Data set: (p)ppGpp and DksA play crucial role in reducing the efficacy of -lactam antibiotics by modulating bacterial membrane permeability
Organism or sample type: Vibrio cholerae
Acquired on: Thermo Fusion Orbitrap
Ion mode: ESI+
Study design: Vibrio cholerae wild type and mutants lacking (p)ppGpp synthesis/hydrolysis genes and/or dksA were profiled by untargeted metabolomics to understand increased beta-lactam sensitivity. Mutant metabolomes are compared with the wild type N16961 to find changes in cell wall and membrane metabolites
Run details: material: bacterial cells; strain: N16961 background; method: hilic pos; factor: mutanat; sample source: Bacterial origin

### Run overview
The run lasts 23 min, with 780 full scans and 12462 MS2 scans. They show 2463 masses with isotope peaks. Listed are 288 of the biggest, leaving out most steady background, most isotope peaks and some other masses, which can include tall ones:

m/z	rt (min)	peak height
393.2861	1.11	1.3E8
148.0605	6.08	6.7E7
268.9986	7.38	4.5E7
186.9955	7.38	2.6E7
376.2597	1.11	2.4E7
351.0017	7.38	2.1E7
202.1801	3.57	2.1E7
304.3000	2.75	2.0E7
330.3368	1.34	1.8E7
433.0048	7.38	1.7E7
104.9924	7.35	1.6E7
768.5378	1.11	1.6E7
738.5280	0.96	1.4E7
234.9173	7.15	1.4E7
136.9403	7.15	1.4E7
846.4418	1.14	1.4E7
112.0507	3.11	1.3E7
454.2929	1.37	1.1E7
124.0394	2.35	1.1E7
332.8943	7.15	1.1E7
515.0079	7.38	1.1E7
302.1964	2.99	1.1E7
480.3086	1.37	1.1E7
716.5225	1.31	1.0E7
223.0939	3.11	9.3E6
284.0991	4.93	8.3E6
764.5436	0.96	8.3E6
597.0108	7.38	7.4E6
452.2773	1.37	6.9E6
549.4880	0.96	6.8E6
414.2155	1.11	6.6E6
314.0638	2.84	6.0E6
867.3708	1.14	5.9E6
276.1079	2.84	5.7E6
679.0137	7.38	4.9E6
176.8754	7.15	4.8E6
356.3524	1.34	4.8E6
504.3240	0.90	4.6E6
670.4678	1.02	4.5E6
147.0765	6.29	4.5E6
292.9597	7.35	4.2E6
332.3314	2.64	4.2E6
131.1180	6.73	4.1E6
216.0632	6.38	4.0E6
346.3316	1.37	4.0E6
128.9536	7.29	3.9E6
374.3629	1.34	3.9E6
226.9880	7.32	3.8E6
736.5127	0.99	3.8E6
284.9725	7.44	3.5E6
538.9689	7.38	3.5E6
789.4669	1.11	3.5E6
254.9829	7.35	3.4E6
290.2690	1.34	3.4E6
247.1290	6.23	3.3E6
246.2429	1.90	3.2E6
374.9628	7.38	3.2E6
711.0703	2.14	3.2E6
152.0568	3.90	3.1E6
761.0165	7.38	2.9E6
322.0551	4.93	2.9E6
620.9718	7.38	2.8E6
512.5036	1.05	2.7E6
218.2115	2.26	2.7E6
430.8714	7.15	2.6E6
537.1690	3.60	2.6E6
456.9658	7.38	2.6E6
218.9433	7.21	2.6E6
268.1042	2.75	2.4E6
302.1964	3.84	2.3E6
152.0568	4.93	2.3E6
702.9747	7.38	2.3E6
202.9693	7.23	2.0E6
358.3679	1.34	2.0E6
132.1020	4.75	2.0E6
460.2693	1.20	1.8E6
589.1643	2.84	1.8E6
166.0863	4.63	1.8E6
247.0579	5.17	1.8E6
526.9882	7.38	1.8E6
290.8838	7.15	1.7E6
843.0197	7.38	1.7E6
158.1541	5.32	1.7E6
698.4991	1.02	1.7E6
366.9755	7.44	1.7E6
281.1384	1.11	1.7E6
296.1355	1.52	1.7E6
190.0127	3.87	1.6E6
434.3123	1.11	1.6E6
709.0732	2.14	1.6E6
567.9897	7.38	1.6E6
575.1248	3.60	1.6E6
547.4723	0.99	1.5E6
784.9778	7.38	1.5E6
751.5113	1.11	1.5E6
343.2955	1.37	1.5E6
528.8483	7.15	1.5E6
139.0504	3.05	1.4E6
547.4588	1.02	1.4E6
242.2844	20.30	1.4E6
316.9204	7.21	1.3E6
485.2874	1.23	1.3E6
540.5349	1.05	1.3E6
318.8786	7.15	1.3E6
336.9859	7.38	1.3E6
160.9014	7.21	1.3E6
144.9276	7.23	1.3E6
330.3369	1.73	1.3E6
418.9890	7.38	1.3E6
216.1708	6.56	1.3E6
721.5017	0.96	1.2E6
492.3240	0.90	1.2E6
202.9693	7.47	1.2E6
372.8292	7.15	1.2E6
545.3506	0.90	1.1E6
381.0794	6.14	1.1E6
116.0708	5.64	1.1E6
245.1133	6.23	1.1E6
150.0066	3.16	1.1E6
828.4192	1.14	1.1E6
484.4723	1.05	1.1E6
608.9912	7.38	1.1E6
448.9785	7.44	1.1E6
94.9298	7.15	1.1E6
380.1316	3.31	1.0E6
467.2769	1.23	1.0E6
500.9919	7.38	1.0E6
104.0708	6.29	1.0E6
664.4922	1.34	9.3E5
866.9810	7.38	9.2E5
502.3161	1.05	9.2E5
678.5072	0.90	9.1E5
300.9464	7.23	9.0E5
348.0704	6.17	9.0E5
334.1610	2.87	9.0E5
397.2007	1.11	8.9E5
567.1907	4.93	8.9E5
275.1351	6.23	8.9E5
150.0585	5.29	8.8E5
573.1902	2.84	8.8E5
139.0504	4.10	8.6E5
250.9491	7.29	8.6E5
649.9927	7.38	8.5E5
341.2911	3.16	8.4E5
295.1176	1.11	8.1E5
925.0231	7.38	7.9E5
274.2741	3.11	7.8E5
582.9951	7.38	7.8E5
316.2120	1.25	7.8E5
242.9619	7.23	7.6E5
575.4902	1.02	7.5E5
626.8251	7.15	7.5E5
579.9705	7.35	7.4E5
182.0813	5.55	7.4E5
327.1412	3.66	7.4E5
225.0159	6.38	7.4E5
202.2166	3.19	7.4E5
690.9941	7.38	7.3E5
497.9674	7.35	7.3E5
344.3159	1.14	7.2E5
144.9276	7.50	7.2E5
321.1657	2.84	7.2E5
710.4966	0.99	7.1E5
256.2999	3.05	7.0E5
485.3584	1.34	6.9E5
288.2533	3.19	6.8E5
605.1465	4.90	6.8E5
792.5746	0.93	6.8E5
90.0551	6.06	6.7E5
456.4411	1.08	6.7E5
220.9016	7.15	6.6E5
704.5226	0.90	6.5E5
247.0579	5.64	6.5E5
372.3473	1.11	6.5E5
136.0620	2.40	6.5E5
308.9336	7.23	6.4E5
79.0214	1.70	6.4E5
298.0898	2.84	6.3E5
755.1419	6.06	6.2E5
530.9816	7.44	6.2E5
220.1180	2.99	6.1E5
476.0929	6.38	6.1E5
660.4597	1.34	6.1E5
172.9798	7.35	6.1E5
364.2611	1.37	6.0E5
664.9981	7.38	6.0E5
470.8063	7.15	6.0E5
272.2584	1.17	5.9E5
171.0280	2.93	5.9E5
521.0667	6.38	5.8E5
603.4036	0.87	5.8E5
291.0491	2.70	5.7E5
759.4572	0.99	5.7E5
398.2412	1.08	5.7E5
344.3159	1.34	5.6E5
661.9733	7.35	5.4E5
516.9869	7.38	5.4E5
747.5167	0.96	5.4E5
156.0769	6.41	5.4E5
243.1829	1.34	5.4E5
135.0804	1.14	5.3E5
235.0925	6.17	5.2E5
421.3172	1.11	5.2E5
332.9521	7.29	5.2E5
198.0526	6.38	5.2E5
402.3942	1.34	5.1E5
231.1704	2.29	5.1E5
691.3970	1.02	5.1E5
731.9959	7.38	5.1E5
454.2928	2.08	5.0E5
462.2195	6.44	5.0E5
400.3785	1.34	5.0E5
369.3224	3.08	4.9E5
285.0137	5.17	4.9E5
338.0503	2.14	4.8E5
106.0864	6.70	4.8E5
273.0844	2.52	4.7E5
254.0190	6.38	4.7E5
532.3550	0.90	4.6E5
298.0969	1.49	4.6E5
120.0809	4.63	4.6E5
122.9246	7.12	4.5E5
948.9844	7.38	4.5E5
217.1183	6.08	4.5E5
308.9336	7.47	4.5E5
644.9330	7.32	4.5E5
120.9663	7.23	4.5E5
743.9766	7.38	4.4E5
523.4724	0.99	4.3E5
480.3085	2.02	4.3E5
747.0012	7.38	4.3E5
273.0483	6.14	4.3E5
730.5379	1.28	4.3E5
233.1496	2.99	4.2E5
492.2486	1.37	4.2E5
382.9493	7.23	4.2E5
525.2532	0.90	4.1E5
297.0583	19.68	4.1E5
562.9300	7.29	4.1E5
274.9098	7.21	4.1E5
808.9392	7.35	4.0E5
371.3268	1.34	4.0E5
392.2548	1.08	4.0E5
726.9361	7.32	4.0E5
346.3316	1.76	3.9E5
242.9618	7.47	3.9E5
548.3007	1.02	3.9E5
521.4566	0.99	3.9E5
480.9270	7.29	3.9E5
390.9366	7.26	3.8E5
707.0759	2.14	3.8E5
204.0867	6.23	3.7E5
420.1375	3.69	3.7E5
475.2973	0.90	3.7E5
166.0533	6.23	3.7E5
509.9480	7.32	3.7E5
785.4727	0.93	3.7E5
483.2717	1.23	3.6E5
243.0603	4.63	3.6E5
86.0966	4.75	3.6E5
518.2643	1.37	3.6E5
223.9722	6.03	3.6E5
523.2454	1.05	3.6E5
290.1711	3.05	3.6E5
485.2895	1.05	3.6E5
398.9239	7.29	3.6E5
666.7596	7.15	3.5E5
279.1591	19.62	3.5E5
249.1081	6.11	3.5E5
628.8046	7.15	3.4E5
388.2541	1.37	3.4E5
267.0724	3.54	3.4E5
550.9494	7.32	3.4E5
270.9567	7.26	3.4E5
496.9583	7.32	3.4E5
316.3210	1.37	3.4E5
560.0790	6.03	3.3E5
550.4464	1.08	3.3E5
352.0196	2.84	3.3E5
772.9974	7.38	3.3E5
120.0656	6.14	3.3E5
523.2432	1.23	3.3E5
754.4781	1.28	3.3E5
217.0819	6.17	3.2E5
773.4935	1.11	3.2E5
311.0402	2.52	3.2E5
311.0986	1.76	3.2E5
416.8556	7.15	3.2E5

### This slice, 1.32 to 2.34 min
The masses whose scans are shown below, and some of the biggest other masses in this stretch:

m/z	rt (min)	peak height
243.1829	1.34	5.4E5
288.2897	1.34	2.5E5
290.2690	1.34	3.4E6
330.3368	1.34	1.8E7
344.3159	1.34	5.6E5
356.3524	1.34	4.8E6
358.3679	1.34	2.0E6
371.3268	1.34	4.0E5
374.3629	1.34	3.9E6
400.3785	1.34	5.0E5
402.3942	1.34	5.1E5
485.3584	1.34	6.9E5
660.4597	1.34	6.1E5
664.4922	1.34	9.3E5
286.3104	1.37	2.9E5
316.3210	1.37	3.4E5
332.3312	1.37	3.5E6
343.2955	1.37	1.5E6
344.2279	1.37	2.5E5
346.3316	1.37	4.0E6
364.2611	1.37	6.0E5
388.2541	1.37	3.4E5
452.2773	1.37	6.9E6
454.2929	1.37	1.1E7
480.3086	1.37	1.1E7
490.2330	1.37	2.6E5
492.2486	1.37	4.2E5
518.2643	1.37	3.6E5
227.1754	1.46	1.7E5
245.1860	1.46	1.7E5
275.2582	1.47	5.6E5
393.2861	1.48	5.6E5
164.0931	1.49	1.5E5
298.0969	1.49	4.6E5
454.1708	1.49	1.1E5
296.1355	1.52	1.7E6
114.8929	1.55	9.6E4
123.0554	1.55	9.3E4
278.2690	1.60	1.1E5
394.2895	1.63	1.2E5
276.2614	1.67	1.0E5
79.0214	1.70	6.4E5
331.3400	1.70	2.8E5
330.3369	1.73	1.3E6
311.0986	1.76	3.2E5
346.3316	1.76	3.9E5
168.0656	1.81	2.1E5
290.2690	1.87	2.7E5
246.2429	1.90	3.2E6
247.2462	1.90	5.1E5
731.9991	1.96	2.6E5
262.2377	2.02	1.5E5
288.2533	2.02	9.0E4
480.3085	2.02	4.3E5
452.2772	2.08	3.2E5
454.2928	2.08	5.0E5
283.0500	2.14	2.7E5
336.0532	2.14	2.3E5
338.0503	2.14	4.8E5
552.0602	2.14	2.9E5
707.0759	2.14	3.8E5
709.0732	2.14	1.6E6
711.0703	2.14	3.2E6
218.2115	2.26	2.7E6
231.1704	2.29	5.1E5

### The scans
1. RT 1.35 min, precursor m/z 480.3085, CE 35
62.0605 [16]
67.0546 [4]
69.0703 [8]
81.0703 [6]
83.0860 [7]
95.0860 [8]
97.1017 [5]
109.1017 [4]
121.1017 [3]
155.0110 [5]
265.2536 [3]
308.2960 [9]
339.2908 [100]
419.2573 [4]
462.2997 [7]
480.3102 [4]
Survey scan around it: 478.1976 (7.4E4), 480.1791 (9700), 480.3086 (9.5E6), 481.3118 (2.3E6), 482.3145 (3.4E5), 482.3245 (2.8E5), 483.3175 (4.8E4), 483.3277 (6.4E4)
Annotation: [M+H]+ of LPE 18:1, C23H46NO7P (rule-based lipid annotation).
Annotated peaks:
m/z 62.0605 C2H8NO+
m/z 67.0546 C5H7+
m/z 69.0703 C5H9+
m/z 81.0703 C6H9+
m/z 83.0860 C6H11+
m/z 95.0860 C7H11+
m/z 97.1017 C7H13+
m/z 155.0110 C3H8O5P+
m/z 308.2960 C20H38NO+ (C3H9O6P lost)
m/z 339.2908 C21H39O3+ (C2H8NO4P lost)
m/z 419.2573 C21H40O6P+ (C2H7NO lost)
m/z 462.2997 C23H45NO6P+ (H2O lost)
m/z 480.3102 C23H47NO7P+ (precursor)

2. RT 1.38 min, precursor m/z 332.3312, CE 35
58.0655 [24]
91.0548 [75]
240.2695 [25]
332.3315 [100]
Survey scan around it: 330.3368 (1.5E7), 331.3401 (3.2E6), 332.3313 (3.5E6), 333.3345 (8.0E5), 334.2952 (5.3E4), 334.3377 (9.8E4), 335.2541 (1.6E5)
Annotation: The ion is C23H42N+. Estimated probability 1.00.
Annotated peaks:
m/z 58.0655 C3H8N+
m/z 91.0548 C7H7+
m/z 240.2695 C16H34N+ (C7H8 lost)
m/z 332.3315 C23H42N+ (precursor)

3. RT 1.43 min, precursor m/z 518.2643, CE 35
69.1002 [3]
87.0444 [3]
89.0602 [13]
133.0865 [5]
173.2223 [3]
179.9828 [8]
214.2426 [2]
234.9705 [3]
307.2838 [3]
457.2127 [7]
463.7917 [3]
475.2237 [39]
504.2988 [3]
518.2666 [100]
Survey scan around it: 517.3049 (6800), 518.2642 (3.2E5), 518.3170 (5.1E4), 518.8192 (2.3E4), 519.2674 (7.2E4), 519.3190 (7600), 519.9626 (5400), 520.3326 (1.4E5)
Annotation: Appears at about the same time as scan 1, and the two masses fit one molecule, C23H46NO7P, as [M+H]+ there and [M+K]+ here. [M+K]+ of LPE 18:1, C23H46NO7P. Another ion of the same compound would help confirm this. Estimated probability 0.91.
Annotated peaks:
m/z 87.0444 C4H7O2+
m/z 89.0602 C4H9O2+
m/z 133.0865 C6H13O3+
m/z 179.9828 C2H8KNO4P+
m/z 457.2127 C21H39KO6P+ (C2H7NO lost)
m/z 475.2237 C21H41KO7P+ (C2H5N lost)
m/z 518.2666 C23H46KNO7P+ (precursor)

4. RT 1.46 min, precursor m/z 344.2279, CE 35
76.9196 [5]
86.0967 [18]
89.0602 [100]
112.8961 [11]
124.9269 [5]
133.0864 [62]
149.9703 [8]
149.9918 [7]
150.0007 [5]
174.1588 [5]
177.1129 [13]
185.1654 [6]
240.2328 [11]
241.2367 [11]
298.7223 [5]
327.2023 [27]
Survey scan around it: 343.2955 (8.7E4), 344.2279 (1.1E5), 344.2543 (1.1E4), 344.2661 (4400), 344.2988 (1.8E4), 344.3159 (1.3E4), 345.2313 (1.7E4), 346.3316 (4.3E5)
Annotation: Best structure, with high confidence: heptaethylene glycol, OCCOCCOCCOCCOCCOCCOCCO (C14H30O8, [M+NH4]+). Estimated probability 0.91. Likely class: Organooxygen compounds.
Annotated peaks:
m/z 89.0602 C4H9O2+ from *CCOCCO
m/z 133.0864 C6H13O3+ from *CCOCCOCCO
m/z 177.1129 C8H17O4+ from *CCOCCOCCOCCO
m/z 327.2023 C14H31O8+ (NH3 lost)
Structure candidates for C14H30O8 [M+NH4]+, most likely first:
91% heptaethylene glycol, OCCOCCOCCOCCOCCOCCOCCO
9% not listed

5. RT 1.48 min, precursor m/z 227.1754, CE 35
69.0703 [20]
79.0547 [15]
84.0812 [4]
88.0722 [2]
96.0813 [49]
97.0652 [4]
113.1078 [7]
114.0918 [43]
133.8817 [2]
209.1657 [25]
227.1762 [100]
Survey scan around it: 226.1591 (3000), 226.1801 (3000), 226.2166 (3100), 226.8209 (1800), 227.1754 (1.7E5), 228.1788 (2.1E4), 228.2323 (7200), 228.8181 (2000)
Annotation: The ion is C12H23N2O2+. Estimated probability 0.99.
Annotated peaks:
m/z 69.0703 C5H9+ (C7H14N2O2 lost)
m/z 79.0547 C6H7+ (C6H16N2O2 lost)
m/z 84.0812 C5H10N+ (C7H13NO2 lost)
m/z 96.0813 C6H10N+ (C6H13NO2 lost)
m/z 97.0652 C6H9O+ (C6H14N2O lost)
m/z 113.1078 C6H13N2+ (C6H10O2 lost)
m/z 114.0918 C6H12NO+ (C6H11NO lost)
m/z 209.1657 C12H21N2O+ (H2O lost)
m/z 227.1762 C12H23N2O2+ (precursor)

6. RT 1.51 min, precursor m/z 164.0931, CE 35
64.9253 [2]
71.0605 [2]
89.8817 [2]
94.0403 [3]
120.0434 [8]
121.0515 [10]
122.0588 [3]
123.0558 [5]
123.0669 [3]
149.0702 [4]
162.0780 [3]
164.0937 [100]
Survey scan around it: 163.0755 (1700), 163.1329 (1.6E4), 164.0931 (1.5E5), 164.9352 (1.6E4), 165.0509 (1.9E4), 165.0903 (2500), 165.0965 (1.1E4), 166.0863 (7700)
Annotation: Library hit: 6-dimethylaminopurine; C7H9N5; [M+H]+; N(C)(C)c1ncnc2nc[nH]c12.
Annotated peaks:
m/z 71.0605 C3H7N2+ (C4H3N3 lost)
m/z 94.0403 C4H4N3+ (C3H6N2 lost)
m/z 120.0434 C5H4N4+•
m/z 121.0515 C5H5N4+ (C2H5N lost)
m/z 122.0588 C5H6N4+•
m/z 123.0669 C5H7N4+ (C2H3N lost)
m/z 149.0702 C6H7N5+•
m/z 164.0937 C7H10N5+ (precursor)

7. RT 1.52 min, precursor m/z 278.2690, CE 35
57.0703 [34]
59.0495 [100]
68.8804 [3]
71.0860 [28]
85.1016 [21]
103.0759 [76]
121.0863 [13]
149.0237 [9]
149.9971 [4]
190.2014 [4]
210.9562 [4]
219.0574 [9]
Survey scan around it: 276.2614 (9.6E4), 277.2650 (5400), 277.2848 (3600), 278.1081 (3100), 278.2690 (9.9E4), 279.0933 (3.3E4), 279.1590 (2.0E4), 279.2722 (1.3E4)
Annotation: Tentatively 1-[2-(2-methoxyethoxy)ethoxy]decane, CCCCCCCCCCOCCOCCOC or a related isomer (C15H32O3, [M+NH4]+). Estimated probability 0.52.
Annotated peaks:
m/z 57.0703 C4H9+
m/z 59.0495 C3H7O+
m/z 71.0860 C5H11+
m/z 85.1016 C6H13+
m/z 103.0759 C5H11O2+
m/z 121.0863 C5H13O3+ (C10H23N lost)

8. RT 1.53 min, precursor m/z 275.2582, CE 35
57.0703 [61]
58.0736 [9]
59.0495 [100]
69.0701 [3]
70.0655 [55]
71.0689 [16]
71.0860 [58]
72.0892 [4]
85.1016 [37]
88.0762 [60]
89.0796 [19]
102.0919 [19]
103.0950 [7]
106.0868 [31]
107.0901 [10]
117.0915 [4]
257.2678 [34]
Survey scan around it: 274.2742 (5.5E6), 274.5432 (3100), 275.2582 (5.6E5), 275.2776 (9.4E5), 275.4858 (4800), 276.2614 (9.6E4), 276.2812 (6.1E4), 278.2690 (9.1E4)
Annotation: No confident formula. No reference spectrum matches. The spectrum may be mixed.

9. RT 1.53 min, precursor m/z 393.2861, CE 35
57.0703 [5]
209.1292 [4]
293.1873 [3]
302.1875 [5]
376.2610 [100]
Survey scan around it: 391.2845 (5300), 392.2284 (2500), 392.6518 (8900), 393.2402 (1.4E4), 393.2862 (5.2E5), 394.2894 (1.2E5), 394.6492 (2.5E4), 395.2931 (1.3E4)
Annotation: [M+NH4]+ of C21H33N3O3; best candidate, uncertain: CC(C)(C)C(=O)Nc1cc(NC(=O)C(C)(C)C)cc(NC(=O)C(C)(C)C)c1. Estimated probability 0.65. Likely class: Benzene and substituted derivatives.
Annotated peaks:
m/z 57.0703 C4H9+
m/z 376.2610 C21H34N3O3+ (NH3 lost)
Structure candidates for C21H33N3O3 [M+NH4]+, most likely first:
65% CC(C)(C)C(=O)Nc1cc(NC(=O)C(C)(C)C)cc(NC(=O)C(C)(C)C)c1
5% N-[3,5-bis(2-methylbutanoylamino)phenyl]-2-methylbutanamide, CCC(C)C(=O)Nc1cc(NC(=O)C(C)CC)cc(NC(=O)C(C)CC)c1
30% not listed

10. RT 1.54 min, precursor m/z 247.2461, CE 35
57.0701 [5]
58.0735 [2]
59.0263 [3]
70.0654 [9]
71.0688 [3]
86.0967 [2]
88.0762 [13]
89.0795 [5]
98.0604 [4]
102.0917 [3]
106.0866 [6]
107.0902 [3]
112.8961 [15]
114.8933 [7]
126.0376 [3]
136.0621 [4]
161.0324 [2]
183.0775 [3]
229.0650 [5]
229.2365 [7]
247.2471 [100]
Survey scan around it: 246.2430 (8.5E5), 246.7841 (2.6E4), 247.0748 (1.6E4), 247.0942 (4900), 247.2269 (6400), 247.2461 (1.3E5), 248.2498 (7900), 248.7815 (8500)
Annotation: The ion is C14H32NO2+. The selected precursor is its M+1 isotope peak.

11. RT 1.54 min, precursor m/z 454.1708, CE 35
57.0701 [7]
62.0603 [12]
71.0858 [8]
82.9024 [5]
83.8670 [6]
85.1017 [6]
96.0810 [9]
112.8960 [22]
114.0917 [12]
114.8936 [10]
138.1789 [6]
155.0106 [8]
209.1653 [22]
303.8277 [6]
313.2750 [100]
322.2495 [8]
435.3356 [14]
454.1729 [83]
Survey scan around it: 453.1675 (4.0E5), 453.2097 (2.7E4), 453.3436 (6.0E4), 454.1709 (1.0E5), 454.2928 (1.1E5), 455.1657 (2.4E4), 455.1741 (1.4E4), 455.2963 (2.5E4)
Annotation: No confident formula. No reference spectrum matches. The spectrum may be mixed.

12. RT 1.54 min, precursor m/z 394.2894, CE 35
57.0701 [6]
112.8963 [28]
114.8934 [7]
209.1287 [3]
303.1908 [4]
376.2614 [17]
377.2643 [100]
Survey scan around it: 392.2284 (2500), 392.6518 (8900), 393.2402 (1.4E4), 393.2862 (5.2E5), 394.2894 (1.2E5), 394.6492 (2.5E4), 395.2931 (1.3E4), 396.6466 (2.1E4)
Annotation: Tentative composition C21H37N4O3+. The selected precursor is its M+1 isotope peak.

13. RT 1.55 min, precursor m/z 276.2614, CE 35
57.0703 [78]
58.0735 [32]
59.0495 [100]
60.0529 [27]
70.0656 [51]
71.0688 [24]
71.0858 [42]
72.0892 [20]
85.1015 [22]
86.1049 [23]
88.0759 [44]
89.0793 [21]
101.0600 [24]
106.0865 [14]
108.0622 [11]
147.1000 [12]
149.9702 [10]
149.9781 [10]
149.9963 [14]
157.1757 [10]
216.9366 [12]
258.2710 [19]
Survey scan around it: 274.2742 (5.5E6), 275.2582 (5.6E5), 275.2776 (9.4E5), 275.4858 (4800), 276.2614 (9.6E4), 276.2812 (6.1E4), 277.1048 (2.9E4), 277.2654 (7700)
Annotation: No confident formula. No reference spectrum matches.

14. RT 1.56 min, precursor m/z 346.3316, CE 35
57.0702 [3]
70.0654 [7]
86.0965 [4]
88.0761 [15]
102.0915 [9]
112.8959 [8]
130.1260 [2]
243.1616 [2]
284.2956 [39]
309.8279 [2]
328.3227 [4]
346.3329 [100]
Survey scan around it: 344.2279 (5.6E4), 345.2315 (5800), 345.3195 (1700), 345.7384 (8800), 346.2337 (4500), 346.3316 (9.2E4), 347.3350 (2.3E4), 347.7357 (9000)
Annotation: Tentatively 2-[2-(2-hydroxyethoxy)ethyl-tetradecylamino]ethanol, CCCCCCCCCCCCCCN(CCO)CCOCCO or a related isomer (C20H43NO3, [M+H]+). Estimated probability 0.52.
Annotated peaks:
m/z 57.0702 C4H9+
m/z 70.0654 C4H8N+
m/z 86.0965 C5H12N+
m/z 88.0761 C4H10NO+
m/z 102.0915 C5H12NO+
m/z 284.2956 C18H38NO+ (C2H6O2 lost)
m/z 328.3227 C20H42NO2+ (H2O lost)
m/z 346.3329 C20H44NO3+ (precursor)

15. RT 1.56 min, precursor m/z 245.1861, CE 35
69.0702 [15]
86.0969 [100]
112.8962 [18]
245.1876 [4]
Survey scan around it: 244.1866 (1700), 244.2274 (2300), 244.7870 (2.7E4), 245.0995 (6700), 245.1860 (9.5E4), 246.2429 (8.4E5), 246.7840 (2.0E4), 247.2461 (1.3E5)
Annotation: Tentative composition C12H25N2O3+. Estimated probability 0.89.
Annotated peaks:
m/z 69.0702 C5H9+ (C7H16N2O3 lost)
m/z 86.0969 C5H12N+ (C7H13NO3 lost)
m/z 245.1876 C12H25N2O3+ (precursor)
Structure candidates for C12H24N2O3 [M+H]+, most likely first:
20% H-Leu-Ile-OH, CCC(C)C(NC(=O)C(N)CC(C)C)C(=O)O
14% Leucylleucine, CC(C)CC(N)C(=O)NC(CC(C)C)C(=O)O
6% H-Ile-Leu-OH, CCC(C)C(N)C(=O)NC(CC(C)C)C(=O)O
4% 2-(2-aminohexanoylamino)-4-methylpentanoic acid, CCCCC(N)C(=O)NC(CC(C)C)C(=O)O
56% not listed

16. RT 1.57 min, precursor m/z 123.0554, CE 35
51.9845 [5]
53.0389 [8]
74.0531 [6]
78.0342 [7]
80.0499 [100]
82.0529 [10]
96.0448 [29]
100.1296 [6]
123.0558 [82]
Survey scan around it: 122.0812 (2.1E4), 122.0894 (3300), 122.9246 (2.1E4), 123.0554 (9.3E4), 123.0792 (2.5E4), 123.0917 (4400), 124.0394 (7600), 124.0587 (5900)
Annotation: The ion is C6H7N2O+. Estimated probability 1.00.
Annotated peaks:
m/z 53.0389 C4H5+ (C2H2N2O lost)
m/z 78.0342 C5H4N+ (CH3NO lost)
m/z 80.0499 C5H6N+ (HNCO lost)
m/z 96.0448 C5H6NO+ (HCN lost)
m/z 123.0558 C6H7N2O+ (precursor)

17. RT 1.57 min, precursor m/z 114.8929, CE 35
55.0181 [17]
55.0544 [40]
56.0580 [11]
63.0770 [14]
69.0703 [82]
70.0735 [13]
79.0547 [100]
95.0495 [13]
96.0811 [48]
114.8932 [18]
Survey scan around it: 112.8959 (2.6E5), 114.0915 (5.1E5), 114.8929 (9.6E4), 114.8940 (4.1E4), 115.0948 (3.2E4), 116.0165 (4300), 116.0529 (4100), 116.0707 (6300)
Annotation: No confident formula. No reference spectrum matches.

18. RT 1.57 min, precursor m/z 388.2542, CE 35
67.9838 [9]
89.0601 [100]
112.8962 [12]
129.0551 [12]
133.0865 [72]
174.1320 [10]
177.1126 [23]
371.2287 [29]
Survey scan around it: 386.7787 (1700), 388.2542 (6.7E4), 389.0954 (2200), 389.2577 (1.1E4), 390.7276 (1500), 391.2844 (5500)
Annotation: [M+NH4]+ of C16H34O9, probably Octaethylene glycol, OCCOCCOCCOCCOCCOCCOCCOCCO. Estimated probability 0.89.
Annotated peaks:
m/z 89.0601 C4H9O2+ from *CCOCCO
m/z 129.0551 C6H9O3+
m/z 133.0865 C6H13O3+ from *CCOCCOCCO
m/z 177.1126 C8H17O4+ from *CCOCCOCCOCCO
m/z 371.2287 C16H35O9+ (NH3 lost)
Structure candidates for C16H34O9 [M+NH4]+, most likely first:
89% Octaethylene glycol, OCCOCCOCCOCCOCCOCCOCCOCCO
11% not listed

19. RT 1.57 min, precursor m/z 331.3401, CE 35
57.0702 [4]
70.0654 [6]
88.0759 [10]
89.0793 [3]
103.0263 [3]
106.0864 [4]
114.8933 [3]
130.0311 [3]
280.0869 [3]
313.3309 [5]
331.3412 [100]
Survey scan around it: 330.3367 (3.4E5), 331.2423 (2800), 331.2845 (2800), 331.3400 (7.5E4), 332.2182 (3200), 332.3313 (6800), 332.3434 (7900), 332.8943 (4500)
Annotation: The ion is C20H44NO2+. The selected precursor is its M+1 isotope peak. Estimated probability 0.97.

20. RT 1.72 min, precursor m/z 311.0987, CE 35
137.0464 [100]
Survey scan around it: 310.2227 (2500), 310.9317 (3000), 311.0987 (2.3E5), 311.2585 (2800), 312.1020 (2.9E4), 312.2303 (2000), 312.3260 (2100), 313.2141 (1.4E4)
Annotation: Ion C12H15N4O6+, likely [M+H]+ of C12H14N4O6; structure open. Estimated probability 1.00. Likely class: Purine nucleosides.
Annotated peaks:
m/z 137.0464 C5H5N4O+ (C7H10O5 lost)
Structure candidates for C12H14N4O6 [M+H]+, most likely first:
28% CC(=O)OCC1OC(n2cnc3c(=O)[nH]cnc32)C(O)C1O
72% not listed

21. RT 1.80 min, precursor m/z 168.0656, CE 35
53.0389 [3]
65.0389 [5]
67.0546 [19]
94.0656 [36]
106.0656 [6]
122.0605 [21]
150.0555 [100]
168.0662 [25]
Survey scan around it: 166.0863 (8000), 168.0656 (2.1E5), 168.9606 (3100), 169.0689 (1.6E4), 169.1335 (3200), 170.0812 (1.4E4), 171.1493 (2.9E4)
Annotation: Ion C8H10NO3+, likely [M+H]+ of C8H9NO3; structure open. Estimated probability 1.00.
Annotated peaks:
m/z 65.0389 C5H5+ (C3H5NO3 lost)
m/z 67.0546 C5H7+ (C3H3NO3 lost)
m/z 94.0656 C6H8N+ (C2H2O3 lost)
m/z 106.0656 C7H8N+ (CH2O3 lost)
m/z 122.0605 C7H8NO+ (CH2O2 lost)
m/z 150.0555 C8H8NO2+ (H2O lost)
m/z 168.0662 C8H10NO3+ (precursor)
Structure candidates for C8H9NO3 [M+H]+, most likely first:
15% Pyridoxal, Cc1ncc(CO)c(C=O)c1O
85% not listed

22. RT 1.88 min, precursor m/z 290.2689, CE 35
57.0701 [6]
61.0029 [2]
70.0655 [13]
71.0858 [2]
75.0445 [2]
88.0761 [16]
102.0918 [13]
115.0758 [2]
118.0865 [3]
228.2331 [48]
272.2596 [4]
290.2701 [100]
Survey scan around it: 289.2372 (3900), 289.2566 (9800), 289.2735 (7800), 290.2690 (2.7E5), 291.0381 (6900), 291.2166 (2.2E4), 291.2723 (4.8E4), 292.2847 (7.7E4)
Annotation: The ion is C16H36NO3+. Estimated probability 1.00.
Annotated peaks:
m/z 57.0701 C4H9+
m/z 70.0655 C4H8N+
m/z 71.0858 C5H11+
m/z 88.0761 C4H10NO+
m/z 102.0918 C5H12NO+ (C11H24O2 lost)
m/z 115.0758 C6H11O2+
m/z 118.0865 C5H12NO2+ (C11H24O lost)
m/z 228.2331 C14H30NO+ (C2H6O2 lost)
m/z 272.2596 C16H34NO2+ (H2O lost)
m/z 290.2701 C16H36NO3+ (precursor)

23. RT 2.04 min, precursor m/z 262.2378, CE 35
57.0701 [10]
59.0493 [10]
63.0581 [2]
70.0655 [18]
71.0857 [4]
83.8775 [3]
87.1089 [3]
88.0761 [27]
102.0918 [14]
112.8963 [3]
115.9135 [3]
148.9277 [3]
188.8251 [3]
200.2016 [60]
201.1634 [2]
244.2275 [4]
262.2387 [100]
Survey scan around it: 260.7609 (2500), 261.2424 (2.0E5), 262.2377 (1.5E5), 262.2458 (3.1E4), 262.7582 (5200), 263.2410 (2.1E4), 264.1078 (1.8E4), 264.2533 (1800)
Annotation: The ion is C14H32NO3+. Estimated probability 1.00.
Annotated peaks:
m/z 57.0701 C4H9+
m/z 59.0493 C3H7O+
m/z 70.0655 C4H8N+
m/z 71.0857 C5H11+ (C9H21NO3 lost)
m/z 88.0761 C4H10NO+ (C10H22O2 lost)
m/z 102.0918 C5H12NO+ (C9H20O2 lost)
m/z 200.2016 C12H26NO+ (C2H6O2 lost)
m/z 244.2275 C14H30NO2+ (H2O lost)
m/z 262.2387 C14H32NO3+ (precursor)

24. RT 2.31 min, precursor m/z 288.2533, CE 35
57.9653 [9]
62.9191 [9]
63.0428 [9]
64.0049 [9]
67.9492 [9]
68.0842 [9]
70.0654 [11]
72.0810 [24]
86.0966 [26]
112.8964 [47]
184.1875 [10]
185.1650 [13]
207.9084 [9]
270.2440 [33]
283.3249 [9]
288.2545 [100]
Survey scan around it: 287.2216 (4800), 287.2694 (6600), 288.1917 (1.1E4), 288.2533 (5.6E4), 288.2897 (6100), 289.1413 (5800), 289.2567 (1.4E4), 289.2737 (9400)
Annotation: Tentative composition C16H34NO3+.

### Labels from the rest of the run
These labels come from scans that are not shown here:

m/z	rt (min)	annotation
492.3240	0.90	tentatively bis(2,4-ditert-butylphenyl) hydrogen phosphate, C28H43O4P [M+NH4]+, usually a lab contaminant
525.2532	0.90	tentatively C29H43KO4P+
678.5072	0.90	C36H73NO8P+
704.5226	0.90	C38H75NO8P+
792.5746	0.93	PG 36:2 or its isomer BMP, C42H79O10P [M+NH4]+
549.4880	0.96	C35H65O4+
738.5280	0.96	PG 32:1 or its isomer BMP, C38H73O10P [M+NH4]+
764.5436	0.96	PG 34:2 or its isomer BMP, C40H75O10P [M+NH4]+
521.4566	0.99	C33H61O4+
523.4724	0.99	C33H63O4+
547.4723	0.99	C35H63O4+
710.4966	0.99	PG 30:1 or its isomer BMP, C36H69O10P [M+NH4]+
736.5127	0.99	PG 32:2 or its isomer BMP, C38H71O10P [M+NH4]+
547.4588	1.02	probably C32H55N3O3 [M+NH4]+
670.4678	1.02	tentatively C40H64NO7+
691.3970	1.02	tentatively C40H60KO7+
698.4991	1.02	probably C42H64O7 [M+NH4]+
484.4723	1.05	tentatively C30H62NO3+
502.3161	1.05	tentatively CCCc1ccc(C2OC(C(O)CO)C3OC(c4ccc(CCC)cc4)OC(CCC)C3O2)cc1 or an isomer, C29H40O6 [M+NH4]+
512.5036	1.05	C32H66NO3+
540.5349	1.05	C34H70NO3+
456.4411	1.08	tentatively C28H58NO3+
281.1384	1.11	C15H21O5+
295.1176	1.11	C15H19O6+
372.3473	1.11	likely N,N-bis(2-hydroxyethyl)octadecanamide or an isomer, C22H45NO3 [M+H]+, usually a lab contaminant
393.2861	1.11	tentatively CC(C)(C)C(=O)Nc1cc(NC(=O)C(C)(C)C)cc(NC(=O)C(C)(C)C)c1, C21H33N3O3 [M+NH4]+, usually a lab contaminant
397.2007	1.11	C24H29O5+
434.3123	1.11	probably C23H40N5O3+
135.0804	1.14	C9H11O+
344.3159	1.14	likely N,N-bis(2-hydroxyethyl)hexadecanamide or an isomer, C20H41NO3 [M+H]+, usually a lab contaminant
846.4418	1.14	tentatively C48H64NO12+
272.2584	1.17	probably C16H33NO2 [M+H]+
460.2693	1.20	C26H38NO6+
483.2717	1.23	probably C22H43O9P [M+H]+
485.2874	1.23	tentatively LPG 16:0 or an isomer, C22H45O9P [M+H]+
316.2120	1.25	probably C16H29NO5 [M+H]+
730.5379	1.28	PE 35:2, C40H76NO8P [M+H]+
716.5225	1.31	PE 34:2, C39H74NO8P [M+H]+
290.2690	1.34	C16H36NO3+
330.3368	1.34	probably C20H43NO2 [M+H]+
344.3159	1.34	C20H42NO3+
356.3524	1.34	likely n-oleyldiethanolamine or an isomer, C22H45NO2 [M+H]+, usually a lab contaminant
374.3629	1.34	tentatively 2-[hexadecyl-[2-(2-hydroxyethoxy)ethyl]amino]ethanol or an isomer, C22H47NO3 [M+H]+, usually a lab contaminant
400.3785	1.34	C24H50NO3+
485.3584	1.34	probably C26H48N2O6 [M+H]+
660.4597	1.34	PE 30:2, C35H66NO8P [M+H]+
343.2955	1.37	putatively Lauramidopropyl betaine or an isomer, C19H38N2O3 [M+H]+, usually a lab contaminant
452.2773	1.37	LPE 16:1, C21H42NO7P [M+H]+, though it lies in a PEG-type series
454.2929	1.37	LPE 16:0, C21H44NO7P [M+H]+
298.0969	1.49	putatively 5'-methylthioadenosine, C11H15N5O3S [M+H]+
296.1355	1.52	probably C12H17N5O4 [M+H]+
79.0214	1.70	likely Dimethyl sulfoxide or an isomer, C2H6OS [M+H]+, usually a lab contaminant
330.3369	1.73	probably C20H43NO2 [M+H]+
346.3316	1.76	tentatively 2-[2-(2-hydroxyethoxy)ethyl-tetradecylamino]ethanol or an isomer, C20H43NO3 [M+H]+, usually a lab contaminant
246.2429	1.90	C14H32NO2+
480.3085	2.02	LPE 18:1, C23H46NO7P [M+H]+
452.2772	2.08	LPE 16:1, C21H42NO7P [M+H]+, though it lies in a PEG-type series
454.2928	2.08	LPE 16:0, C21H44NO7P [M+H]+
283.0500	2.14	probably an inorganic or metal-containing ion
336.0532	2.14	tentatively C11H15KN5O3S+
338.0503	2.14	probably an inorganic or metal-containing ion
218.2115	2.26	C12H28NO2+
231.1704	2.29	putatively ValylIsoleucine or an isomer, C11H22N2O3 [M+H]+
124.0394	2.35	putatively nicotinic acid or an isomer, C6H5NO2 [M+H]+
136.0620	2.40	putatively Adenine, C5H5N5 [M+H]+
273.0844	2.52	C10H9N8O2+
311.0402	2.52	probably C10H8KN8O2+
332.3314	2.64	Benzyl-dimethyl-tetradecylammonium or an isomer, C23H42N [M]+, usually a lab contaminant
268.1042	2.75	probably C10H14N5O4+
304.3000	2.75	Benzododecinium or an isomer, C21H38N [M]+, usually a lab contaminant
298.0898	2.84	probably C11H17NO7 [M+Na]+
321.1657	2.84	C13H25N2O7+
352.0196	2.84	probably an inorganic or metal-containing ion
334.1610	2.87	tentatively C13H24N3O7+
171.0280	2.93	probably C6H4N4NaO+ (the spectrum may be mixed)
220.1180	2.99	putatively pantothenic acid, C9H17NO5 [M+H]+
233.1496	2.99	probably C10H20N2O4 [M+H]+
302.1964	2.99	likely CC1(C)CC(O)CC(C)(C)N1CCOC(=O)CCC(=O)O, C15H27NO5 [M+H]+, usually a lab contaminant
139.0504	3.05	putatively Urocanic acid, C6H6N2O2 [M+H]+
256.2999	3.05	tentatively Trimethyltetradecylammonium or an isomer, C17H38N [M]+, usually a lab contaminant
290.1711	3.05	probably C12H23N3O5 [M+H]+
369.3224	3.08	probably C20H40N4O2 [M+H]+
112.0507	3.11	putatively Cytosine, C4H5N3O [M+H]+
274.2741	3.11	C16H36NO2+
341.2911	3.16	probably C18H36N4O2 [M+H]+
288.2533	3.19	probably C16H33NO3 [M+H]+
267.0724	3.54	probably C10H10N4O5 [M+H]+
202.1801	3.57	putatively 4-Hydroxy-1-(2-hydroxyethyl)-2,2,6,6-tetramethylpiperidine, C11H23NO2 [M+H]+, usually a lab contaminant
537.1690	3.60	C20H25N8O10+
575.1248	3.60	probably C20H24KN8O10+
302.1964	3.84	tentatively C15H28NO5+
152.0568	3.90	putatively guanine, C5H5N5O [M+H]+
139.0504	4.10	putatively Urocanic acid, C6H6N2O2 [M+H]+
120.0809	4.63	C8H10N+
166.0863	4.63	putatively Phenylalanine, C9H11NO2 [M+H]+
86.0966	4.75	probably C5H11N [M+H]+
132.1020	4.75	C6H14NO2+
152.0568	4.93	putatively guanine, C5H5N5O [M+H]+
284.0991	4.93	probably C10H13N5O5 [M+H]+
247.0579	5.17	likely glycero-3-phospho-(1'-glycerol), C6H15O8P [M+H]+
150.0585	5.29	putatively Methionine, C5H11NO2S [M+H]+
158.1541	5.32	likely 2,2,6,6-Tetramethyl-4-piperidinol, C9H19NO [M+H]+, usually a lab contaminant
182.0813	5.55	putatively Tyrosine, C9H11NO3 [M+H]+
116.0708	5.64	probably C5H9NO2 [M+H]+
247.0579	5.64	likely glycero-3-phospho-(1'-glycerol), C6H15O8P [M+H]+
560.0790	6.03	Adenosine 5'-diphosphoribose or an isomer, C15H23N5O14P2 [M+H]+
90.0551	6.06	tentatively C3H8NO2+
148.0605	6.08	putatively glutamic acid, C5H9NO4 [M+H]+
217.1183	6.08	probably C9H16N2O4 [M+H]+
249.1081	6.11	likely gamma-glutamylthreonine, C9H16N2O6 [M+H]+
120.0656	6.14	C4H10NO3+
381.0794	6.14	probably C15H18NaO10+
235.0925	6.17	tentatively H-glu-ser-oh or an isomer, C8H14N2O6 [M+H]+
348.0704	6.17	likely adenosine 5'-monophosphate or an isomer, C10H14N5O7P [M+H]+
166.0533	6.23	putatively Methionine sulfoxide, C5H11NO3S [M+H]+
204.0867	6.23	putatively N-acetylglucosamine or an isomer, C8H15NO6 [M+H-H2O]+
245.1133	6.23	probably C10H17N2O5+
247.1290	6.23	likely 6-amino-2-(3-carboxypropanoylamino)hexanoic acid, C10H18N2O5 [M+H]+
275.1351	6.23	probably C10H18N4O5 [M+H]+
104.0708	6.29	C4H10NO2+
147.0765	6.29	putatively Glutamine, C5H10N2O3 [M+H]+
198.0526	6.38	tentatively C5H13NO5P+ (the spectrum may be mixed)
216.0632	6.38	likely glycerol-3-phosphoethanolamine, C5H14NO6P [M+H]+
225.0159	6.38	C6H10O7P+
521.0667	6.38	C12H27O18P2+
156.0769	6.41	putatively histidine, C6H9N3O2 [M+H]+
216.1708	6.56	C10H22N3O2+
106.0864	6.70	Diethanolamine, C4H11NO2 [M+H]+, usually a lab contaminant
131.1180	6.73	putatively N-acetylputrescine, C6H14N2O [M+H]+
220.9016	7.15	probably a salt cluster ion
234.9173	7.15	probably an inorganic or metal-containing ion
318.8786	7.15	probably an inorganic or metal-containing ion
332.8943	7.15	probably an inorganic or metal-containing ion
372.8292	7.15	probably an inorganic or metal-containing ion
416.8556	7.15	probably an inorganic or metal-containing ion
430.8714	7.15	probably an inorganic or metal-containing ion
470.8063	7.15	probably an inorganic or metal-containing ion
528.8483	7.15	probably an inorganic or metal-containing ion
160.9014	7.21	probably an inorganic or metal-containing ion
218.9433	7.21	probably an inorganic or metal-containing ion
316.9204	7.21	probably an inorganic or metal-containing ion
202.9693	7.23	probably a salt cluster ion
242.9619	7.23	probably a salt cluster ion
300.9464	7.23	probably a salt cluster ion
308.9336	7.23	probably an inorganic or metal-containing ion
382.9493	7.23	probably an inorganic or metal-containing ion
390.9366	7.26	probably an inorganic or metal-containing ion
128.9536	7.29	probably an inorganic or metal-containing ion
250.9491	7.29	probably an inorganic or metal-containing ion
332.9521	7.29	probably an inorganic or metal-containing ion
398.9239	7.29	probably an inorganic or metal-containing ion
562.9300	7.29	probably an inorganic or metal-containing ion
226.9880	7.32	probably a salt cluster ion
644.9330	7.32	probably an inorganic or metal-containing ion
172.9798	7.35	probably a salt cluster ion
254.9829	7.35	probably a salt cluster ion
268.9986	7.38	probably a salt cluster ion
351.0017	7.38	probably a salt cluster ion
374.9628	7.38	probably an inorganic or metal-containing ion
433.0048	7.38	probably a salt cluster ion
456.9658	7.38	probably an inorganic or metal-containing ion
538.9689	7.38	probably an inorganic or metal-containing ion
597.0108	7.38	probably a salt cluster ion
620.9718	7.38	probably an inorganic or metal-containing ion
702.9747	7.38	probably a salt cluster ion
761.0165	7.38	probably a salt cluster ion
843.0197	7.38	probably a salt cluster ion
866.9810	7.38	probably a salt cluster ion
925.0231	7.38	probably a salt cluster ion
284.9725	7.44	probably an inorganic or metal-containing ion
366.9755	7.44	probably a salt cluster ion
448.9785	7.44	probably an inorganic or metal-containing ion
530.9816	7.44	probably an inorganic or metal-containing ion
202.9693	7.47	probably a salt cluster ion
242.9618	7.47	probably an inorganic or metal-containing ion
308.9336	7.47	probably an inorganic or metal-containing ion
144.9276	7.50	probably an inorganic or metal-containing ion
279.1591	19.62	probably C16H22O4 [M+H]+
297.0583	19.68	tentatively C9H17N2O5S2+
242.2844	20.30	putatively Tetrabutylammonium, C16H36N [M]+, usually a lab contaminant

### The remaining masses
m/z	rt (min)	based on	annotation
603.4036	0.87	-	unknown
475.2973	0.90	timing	probably [M+H]+ of the molecule that gives 492.3240 (C28H43O4P), usually a lab contaminant
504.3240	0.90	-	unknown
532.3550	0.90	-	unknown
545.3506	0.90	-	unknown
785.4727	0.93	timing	probably [M+K]+ of the molecule that gives 764.5436 (PG 34:2 or its isomer BMP)
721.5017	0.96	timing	probably [M+H]+ of the molecule that gives 738.5280 (PG 32:1 or its isomer BMP)
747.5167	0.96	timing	probably [M+H]+ of the molecule that gives 764.5436 (PG 34:2 or its isomer BMP)
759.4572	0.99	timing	probably [M+K]+ of the molecule that gives 738.5280 (PG 32:1 or its isomer BMP)
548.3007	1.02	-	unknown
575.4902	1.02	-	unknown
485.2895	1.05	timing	probably [M+H]+ of the molecule that gives 502.3161 (C29H40O6)
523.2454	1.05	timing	probably [M+K]+ of the molecule that gives 502.3161 (C29H40O6)
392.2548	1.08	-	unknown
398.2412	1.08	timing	probably [M+Na]+ of the molecule that gives 393.2861 (C21H33N3O3), usually a lab contaminant
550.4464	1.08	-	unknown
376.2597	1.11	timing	probably [M+H]+ of the molecule that gives 393.2861 (C21H33N3O3), usually a lab contaminant
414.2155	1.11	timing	probably [M+K]+ of the molecule that gives 393.2861 (C21H33N3O3), usually a lab contaminant
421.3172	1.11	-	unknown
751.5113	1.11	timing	probably [2M+H]+ of the molecule that gives 393.2861 (C21H33N3O3), usually a lab contaminant
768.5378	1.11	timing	probably [2M+NH4]+ of the molecule that gives 393.2861 (C21H33N3O3), usually a lab contaminant
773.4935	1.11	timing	probably [2M+Na]+ of the molecule that gives 393.2861 (C21H33N3O3), usually a lab contaminant
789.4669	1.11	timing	probably [2M+K]+ of the molecule that gives 393.2861 (C21H33N3O3), usually a lab contaminant
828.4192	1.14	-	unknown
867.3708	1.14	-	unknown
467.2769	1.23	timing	probably [M+H-H2O]+ of the molecule that gives 485.2874 (tentatively LPG 16:0 or an isomer)
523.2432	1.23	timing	probably [M+K]+ of the molecule that gives 485.2874 (tentatively LPG 16:0 or an isomer)
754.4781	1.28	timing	probably [M+K]+ of the molecule that gives 716.5225 (PE 34:2)
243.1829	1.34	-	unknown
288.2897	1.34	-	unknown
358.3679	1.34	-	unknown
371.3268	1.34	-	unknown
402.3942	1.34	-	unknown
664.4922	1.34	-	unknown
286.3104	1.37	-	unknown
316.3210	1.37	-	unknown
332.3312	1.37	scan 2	C23H42N+
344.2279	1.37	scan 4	heptaethylene glycol, C14H30O8 [M+NH4]+, usually a lab contaminant
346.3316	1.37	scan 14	tentatively 2-[2-(2-hydroxyethoxy)ethyl-tetradecylamino]ethanol or an isomer, C20H43NO3 [M+H]+, usually a lab contaminant
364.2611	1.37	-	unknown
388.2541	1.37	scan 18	likely Octaethylene glycol, C16H34O9 [M+NH4]+, usually a lab contaminant
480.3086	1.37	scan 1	LPE 18:1, C23H46NO7P [M+H]+
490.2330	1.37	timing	probably [M+K]+ of the molecule that gives 452.2773 (LPE 16:1), though it lies in a PEG-type series
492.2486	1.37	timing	probably [M+K]+ of the molecule that gives 454.2929 (LPE 16:0)
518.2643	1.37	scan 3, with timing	probably [M+K]+ of the molecule that gives 480.3086 (LPE 18:1)
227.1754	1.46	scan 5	C12H23N2O2+
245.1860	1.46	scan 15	tentatively C12H25N2O3+
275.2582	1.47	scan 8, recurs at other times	unknown (perhaps background, or a peak's tail)
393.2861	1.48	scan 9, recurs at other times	tentatively CC(C)(C)C(=O)Nc1cc(NC(=O)C(C)(C)C)cc(NC(=O)C(C)(C)C)c1, C21H33N3O3 [M+NH4]+, usually a lab contaminant (perhaps background, or a peak's tail)
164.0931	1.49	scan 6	putatively 6-dimethylaminopurine, C7H9N5 [M+H]+
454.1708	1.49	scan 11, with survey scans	probably an isotope peak of 453.1674
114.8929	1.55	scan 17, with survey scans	probably an isotope peak of 112.8959
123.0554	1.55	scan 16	C6H7N2O+
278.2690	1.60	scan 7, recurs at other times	tentatively 1-[2-(2-methoxyethoxy)ethoxy]decane or an isomer, C15H32O3 [M+NH4]+, usually a lab contaminant (perhaps background, or a peak's tail)
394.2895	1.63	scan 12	perhaps an isotope peak of C21H37N4O3+
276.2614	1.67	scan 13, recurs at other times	unknown (perhaps background, or a peak's tail)
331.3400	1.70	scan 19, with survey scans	probably an isotope peak of 330.3369
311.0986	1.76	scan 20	probably C12H14N4O6 [M+H]+
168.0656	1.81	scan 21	probably C8H9NO3 [M+H]+
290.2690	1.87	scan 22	C16H36NO3+
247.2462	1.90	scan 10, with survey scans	probably an isotope peak of 246.2429
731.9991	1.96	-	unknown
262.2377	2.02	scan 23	C14H32NO3+
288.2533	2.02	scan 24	tentatively C16H34NO3+
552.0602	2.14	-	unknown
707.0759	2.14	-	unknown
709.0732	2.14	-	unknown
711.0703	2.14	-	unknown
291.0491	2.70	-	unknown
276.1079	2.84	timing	probably [M+H]+ of the molecule that gives 298.0898 (C11H17NO7)
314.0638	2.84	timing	probably [M+K]+ of the molecule that gives 298.0898 (C11H17NO7)
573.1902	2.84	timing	probably [2M+Na]+ of the molecule that gives 298.0898 (C11H17NO7)
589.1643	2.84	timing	probably [2M+K]+ of the molecule that gives 298.0898 (C11H17NO7)
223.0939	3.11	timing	probably [2M+H]+ of the molecule that gives 112.0507 (putatively Cytosine)
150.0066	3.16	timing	probably [M+K]+ of the molecule that gives 112.0507 (putatively Cytosine)
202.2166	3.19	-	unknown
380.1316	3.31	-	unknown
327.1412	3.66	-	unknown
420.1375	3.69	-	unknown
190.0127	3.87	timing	probably [M+K]+ of the molecule that gives 152.0568 (putatively guanine)
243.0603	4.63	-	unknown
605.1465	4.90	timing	probably [2M+K]+ of the molecule that gives 284.0991 (C10H13N5O5)
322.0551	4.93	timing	probably [M+K]+ of the molecule that gives 284.0991 (C10H13N5O5)
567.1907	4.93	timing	probably [2M+H]+ of the molecule that gives 284.0991 (C10H13N5O5)
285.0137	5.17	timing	probably [M+K]+ of the molecule that gives 247.0579 (likely glycero-3-phospho-(1'-glycerol))
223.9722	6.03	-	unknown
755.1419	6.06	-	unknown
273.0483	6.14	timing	probably [M+K]+ of the molecule that gives 235.0925 (tentatively H-glu-ser-oh or an isomer)
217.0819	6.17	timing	probably [M+H-H2O]+ of the molecule that gives 235.0925 (tentatively H-glu-ser-oh or an isomer)
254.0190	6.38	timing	probably [M+K]+ of the molecule that gives 216.0632 (likely glycerol-3-phosphoethanolamine)
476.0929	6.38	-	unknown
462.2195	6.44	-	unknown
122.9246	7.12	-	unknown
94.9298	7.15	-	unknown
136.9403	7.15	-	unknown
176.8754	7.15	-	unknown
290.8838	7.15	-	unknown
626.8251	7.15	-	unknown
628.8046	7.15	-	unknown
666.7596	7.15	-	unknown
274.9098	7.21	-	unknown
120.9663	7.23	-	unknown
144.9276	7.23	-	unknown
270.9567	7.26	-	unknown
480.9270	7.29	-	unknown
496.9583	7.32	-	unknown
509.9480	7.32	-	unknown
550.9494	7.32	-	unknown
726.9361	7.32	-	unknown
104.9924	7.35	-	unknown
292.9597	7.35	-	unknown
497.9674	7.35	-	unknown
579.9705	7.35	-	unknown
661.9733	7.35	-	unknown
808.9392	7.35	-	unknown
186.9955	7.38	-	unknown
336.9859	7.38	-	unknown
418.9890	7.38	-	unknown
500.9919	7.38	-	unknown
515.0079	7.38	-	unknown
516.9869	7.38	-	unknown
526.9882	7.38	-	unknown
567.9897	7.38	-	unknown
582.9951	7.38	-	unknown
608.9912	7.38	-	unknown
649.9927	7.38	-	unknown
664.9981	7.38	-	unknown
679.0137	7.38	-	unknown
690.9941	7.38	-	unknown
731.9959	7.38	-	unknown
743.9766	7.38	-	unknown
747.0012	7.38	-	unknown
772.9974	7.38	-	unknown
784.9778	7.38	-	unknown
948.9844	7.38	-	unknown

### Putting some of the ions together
- At 0.90 min, 2 masses probably come from one molecule, tentatively bis(2,4-ditert-butylphenyl) hydrogen phosphate (C28H43O4P), usually a lab contaminant: 492.3240 [M+NH4]+ and 475.2973 [M+H]+.
- At 0.96 min, 3 masses probably come from one molecule, PG 32:1 or its isomer BMP (C38H73O10P): 738.5280 [M+NH4]+, 721.5017 [M+H]+ and 759.4572 [M+K]+.
- At 0.96 min, 3 masses probably come from one molecule, PG 34:2 or its isomer BMP (C40H75O10P): 764.5436 [M+NH4]+, 747.5167 [M+H]+ and 785.4727 [M+K]+.
- At 1.05 min, 3 masses probably come from one molecule, tentatively CCCc1ccc(C2OC(C(O)CO)C3OC(c4ccc(CCC)cc4)OC(CCC)C3O2)cc1 or an isomer (C29H40O6): 502.3161 [M+NH4]+, 485.2895 [M+H]+ and 523.2454 [M+K]+.
- At 1.11 min, 8 masses probably come from one molecule, tentatively CC(C)(C)C(=O)Nc1cc(NC(=O)C(C)(C)C)cc(NC(=O)C(C)(C)C)c1 (C21H33N3O3), usually a lab contaminant: 393.2861 [M+NH4]+, 376.2597 [M+H]+, 398.2412 [M+Na]+, 414.2155 [M+K]+, 751.5113 [2M+H]+, 773.4935 [2M+Na]+, 768.5378 [2M+NH4]+ and 789.4669 [2M+K]+.
- At 1.23 min, 3 masses probably come from one molecule, tentatively LPG 16:0 or an isomer (C22H45O9P): 485.2874 [M+H]+, 523.2432 [M+K]+ and 467.2769 [M+H-H2O]+.
- At 1.31 min, 2 masses probably come from one molecule, PE 34:2 (C39H74NO8P): 716.5225 [M+H]+ and 754.4781 [M+K]+.
- At 1.37 min, 2 masses probably come from one molecule, LPE 18:1 (C23H46NO7P): 480.3086 [M+H]+ and 518.2643 [M+K]+.
- At 1.37 min, 2 masses probably come from one molecule, LPE 16:0 (C21H44NO7P): 454.2929 [M+H]+ and 492.2486 [M+K]+.
- At 1.37 min, 2 masses probably come from one molecule, LPE 16:1 (C21H42NO7P), though it lies in a PEG-type series: 452.2773 [M+H]+ and 490.2330 [M+K]+.
- At 2.84 min, 5 masses probably come from one molecule, C11H17NO7: 298.0898 [M+Na]+, 276.1079 [M+H]+, 314.0638 [M+K]+, 573.1902 [2M+Na]+ and 589.1643 [2M+K]+.
- At 3.11 min, 3 masses probably come from one molecule, putatively Cytosine (C4H5N3O): 112.0507 [M+H]+, 150.0066 [M+K]+ and 223.0939 [2M+H]+.
- At 3.90 min, 2 masses probably come from one molecule, putatively guanine (C5H5N5O): 152.0568 [M+H]+ and 190.0127 [M+K]+.
- At 4.93 min, 4 masses probably come from one molecule, C10H13N5O5: 284.0991 [M+H]+, 322.0551 [M+K]+, 567.1907 [2M+H]+ and 605.1465 [2M+K]+.
- At 5.17 min, 2 masses probably come from one molecule, likely glycero-3-phospho-(1'-glycerol) (C6H15O8P): 247.0579 [M+H]+ and 285.0137 [M+K]+.
- At 6.17 min, 3 masses probably come from one molecule, tentatively H-glu-ser-oh or an isomer (C8H14N2O6): 235.0925 [M+H]+, 273.0483 [M+K]+ and 217.0819 [M+H-H2O]+.
- At 6.38 min, 2 masses probably come from one molecule, likely glycerol-3-phosphoethanolamine (C5H14NO6P): 216.0632 [M+H]+ and 254.0190 [M+K]+.